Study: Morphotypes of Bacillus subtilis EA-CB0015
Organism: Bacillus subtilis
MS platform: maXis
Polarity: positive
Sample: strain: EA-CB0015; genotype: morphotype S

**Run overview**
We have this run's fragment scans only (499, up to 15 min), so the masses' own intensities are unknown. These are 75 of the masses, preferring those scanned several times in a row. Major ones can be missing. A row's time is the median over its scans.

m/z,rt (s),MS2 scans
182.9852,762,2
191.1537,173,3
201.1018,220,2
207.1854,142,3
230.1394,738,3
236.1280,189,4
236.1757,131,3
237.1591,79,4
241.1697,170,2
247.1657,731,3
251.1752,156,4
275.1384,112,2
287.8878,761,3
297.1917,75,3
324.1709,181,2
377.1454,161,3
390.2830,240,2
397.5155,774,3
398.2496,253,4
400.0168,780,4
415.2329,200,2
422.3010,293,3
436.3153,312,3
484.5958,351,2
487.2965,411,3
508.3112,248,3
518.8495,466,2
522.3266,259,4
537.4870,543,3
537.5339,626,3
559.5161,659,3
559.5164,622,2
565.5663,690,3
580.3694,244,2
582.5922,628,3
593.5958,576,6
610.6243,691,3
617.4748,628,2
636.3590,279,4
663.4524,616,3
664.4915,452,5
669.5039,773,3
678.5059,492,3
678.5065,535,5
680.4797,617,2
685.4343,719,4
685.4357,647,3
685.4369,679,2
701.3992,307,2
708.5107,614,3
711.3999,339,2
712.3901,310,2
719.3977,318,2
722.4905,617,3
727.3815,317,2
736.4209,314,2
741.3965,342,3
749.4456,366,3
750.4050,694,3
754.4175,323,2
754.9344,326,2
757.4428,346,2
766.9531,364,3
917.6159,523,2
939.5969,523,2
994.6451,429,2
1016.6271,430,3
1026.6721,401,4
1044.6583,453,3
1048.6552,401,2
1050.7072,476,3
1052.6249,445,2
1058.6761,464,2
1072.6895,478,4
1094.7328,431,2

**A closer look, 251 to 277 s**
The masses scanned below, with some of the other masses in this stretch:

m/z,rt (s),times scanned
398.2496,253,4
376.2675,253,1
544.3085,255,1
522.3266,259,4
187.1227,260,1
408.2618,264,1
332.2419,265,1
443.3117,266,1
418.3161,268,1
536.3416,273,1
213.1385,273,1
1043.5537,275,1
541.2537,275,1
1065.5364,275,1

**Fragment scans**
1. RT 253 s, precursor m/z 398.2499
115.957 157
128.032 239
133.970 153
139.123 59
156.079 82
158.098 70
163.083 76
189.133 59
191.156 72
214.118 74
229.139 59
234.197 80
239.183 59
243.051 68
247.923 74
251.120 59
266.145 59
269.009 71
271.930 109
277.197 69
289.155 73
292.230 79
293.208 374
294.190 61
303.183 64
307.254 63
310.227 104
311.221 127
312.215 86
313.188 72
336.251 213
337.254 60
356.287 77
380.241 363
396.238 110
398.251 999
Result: Composition C19H37NNaO6+; not identified further. This ion alone may not settle the call.

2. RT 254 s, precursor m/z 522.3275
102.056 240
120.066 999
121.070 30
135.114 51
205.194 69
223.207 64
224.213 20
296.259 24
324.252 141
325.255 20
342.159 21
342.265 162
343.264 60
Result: Ion C25H48NO10+, likely [M+H]+ of C25H47NO10; structure open.
Peaks:
  102.056: C4H8NO2+
  120.066: C4H10NO3+
  205.194: C15H25+
  223.207: C15H27O+
  324.252: C19H34NO3+
  342.265: C19H36NO4+
  343.264: C23H35O2+

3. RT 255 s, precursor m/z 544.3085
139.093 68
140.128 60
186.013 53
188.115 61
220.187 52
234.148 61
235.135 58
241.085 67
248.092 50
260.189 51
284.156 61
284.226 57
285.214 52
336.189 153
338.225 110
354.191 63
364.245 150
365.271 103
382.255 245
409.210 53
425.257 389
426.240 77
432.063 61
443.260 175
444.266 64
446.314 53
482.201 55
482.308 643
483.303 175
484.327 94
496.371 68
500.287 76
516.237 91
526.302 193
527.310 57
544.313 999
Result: Appears at about the same time as scan 2, and together they fit one molecule, C25H47NO10, as [M+H]+ there and [M+Na]+ here. The ion is then C25H47NNaO10+.
Peaks:
  235.135: C14H19O3+
  248.092: C13H14NO4+
  354.191: C16H29NNaO6+
  364.245: C19H35NNaO4+
  365.271: C22H37O4+
  382.255: C19H37NNaO5+
  409.210: C18H33O10+
  425.257: C23H37O7+
  443.260: C21H40NaO8+
  446.314: C23H44NO7+
  482.308: C24H45NNaO7+
  526.302: C25H45NNaO9+
  544.313: C25H47NNaO10+ precursor

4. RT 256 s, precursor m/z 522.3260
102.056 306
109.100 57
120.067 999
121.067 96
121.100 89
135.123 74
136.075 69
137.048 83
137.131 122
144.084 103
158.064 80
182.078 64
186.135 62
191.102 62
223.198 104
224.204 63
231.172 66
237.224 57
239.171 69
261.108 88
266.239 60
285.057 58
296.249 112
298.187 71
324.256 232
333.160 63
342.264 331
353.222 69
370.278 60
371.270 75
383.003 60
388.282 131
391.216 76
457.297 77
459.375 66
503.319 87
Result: Best ion formula, uncertain: C25H48NO10+. A better scan would help confirm this.
Peaks:
  102.056: C4H8NO2+
  109.100: C8H13+
  120.067: C4H10NO3+
  136.075: C8H10NO+
  298.187: C12H28NO7+
  324.256: C19H34NO3+
  342.264: C19H36NO4+
  370.278: C24H36NO2+
  391.216: C22H31O6+

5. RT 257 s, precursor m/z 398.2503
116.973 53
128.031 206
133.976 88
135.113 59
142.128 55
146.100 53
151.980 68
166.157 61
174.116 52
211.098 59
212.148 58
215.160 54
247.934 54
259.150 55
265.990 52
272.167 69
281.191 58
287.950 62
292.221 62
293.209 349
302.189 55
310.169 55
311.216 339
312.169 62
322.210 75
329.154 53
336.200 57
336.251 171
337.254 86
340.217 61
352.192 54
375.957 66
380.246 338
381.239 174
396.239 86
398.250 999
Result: Composition C19H37NNaO6+; not identified further. This ion alone may not settle the call.

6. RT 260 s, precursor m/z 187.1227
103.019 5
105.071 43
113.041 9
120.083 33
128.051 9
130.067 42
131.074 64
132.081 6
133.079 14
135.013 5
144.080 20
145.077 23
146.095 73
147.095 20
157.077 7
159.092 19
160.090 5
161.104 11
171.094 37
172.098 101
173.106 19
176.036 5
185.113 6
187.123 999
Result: Composition C12H15N2+; not identified further. A better scan would help confirm this.

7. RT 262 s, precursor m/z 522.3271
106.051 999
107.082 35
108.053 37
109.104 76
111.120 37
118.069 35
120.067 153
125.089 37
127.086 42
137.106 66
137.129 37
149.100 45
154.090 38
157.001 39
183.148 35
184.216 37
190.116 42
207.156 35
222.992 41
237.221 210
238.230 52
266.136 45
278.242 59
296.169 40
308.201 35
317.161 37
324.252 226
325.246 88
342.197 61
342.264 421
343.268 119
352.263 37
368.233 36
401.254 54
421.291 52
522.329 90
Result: Best ion formula, uncertain: C25H48NO10+.
Peaks:
  106.051: C3H8NO3+
  120.067: C4H10NO3+
  237.221: C16H29O+
  324.252: C19H34NO3+
  342.264: C19H36NO4+
  401.254: C21H37O7+
  522.329: C25H48NO10+ precursor

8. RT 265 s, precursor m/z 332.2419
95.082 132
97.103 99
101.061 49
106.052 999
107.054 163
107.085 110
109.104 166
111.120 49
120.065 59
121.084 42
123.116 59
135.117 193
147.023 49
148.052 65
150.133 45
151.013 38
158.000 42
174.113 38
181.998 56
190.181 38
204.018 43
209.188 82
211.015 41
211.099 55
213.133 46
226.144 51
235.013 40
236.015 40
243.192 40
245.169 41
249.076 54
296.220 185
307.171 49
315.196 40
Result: Ion C17H34NO5+, likely [M+H]+ of C17H33NO5; structure open.
Peaks:
  97.103: C7H13+
  101.061: C5H9O2+
  106.052: C3H8NO3+
  107.085: C8H11+
  120.065: C4H10NO3+
  123.116: C9H15+
  135.117: C10H15+

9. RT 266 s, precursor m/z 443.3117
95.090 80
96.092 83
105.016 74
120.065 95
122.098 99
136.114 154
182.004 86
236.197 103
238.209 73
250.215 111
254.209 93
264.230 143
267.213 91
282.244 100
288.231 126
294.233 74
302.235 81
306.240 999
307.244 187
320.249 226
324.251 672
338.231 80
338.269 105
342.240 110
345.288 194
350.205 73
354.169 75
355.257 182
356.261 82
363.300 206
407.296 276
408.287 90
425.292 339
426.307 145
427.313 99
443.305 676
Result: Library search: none. No confident formula. Small ions: 122.098 C8H12N+, 120.065 C4H10NO3+.

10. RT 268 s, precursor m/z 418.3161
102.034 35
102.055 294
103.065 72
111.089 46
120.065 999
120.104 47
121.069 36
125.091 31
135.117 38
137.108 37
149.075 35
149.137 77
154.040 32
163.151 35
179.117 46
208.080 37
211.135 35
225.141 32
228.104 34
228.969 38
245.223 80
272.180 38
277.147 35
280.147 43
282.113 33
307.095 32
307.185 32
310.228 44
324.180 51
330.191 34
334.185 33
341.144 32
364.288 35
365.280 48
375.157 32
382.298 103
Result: Ion C22H44NO6+, likely [M+H]+ of C22H43NO6; structure open. Likely class: Carboxylic acids and derivatives.
Possible structures for C22H43NO6 [M+H]+ (probability):
  2-(9,10-dihydroxyoctadecanoylamino)-3-hydroxybutanoic acid, CCCCCCCCC(O)C(O)CCCCCCCC(=O)NC(C(=O)O)C(C)O (0.44)
  not listed (0.56)
Peaks:
  102.055: C4H8NO2+
  120.065: C4H10NO3+
  120.104: C5H14NO2+
  382.298: C22H40NO4+

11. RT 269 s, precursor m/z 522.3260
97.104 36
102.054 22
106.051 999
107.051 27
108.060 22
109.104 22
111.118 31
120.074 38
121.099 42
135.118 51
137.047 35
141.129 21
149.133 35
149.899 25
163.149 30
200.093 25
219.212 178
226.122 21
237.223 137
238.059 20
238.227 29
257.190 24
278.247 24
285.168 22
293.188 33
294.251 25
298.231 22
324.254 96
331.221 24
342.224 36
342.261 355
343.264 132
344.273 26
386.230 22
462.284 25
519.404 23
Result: Ion C25H48NO10+, likely [M+H]+ of C25H47NO10; structure open. Likely class: Fatty Acyls.
Peaks:
  106.051: C3H8NO3+
  135.118: C10H15+
  219.212: C16H27+
  237.223: C16H29O+
  324.254: C19H34NO3+

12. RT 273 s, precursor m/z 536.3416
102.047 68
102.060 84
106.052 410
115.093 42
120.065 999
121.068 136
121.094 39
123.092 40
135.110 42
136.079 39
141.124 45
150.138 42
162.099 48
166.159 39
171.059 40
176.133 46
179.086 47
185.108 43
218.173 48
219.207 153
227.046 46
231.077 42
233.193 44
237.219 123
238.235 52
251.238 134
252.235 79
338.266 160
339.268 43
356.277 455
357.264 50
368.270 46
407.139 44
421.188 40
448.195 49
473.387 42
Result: Best ion formula, uncertain: C26H50NO10+. A better scan would help confirm this.

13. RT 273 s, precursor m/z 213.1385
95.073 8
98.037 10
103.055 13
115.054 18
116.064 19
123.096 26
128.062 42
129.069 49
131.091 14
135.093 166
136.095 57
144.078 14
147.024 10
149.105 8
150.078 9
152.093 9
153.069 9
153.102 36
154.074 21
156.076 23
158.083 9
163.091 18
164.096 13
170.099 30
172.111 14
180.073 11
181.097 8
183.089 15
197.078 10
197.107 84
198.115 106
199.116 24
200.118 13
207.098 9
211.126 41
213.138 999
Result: Ion C14H17N2+, likely [M+H]+ of C14H16N2; structure open. A better scan would help confirm this.
Peaks:
  103.055: C8H7+
  115.054: C9H7+
  129.069: C10H9+
  135.093: C8H11N2+
  153.069: C12H9+
  197.107: C13H13N2+
  213.138: C14H17N2+ precursor

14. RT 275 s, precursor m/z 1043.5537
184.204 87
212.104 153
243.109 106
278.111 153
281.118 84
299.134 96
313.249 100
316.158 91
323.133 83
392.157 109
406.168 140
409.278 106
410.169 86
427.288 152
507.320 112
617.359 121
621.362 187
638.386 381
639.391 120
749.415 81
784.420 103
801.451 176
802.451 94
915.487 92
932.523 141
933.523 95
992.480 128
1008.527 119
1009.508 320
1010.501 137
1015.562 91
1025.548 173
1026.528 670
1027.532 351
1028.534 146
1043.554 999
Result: [M+H]+ of C48H74N12O14; a weak lead is epichlicin, CCCCCCCCCCCC1CC(=O)NC(CC(N)=O)C(=O)NC(Cc2ccc(O)cc2)C(=O)NC(CC(N)=O)C(=O)NC(CCC(N)=O)C(=O)NC(CO)C(=O)NC(CC(N)=O)C(=O)N2CCCC2C(=O)N1 or something close to it.
Peaks:
  212.104: C9H14N3O3+
  281.118: C18H17O3+
  1009.508: C47H69N12O13+
  1015.562: C47H75N12O13+
  1025.548: C48H73N12O13+
  1026.528: C48H72N11O14+
  1043.554: C48H75N12O14+ precursor

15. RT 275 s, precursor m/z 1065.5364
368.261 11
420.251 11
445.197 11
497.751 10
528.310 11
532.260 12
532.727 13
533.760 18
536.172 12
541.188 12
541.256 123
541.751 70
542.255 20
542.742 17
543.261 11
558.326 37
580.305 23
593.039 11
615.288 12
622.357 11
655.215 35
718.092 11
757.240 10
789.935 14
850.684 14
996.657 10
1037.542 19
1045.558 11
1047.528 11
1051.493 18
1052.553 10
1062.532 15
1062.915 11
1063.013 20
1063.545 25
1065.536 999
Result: Appears at about the same time as scan 14, and the two masses fit one molecule, C48H74N12O14, as [M+H]+ there and [M+Na]+ here. That would make the ion C48H74N12NaO14+.

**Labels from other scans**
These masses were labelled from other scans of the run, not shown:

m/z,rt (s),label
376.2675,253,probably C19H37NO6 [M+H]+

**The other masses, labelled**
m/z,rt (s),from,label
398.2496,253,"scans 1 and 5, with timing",probably [M+Na]+ of the molecule that gives 376.2675 (C19H37NO6)
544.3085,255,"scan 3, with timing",probably [M+Na]+ of the molecule that gives 522.3266 (C25H47NO10)
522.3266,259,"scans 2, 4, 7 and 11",probably C25H47NO10 [M+H]+
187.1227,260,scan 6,probably C12H15N2+
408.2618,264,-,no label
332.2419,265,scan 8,probably C17H33NO5 [M+H]+
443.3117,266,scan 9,no label
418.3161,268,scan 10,probably C22H43NO6 [M+H]+
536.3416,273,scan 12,tentatively C26H50NO10+
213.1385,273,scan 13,probably C14H16N2 [M+H]+
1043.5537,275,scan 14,"tentatively epichlicin or an isomer, C48H74N12O14 [M+H]+"
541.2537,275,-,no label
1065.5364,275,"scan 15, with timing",probably [M+Na]+ of the molecule that gives 1043.5537 (tentatively epichlicin or an isomer)

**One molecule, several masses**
- At 253 s, 2 masses probably come from one molecule, C19H37NO6: 376.2675 [M+H]+ and 398.2496 [M+Na]+.
- At 259 s, 2 masses probably come from one molecule, C25H47NO10: 522.3266 [M+H]+ and 544.3085 [M+Na]+.
- At 275 s, 2 masses probably come from one molecule, tentatively epichlicin or an isomer (C48H74N12O14): 1043.5537 [M+H]+ and 1065.5364 [M+Na]+.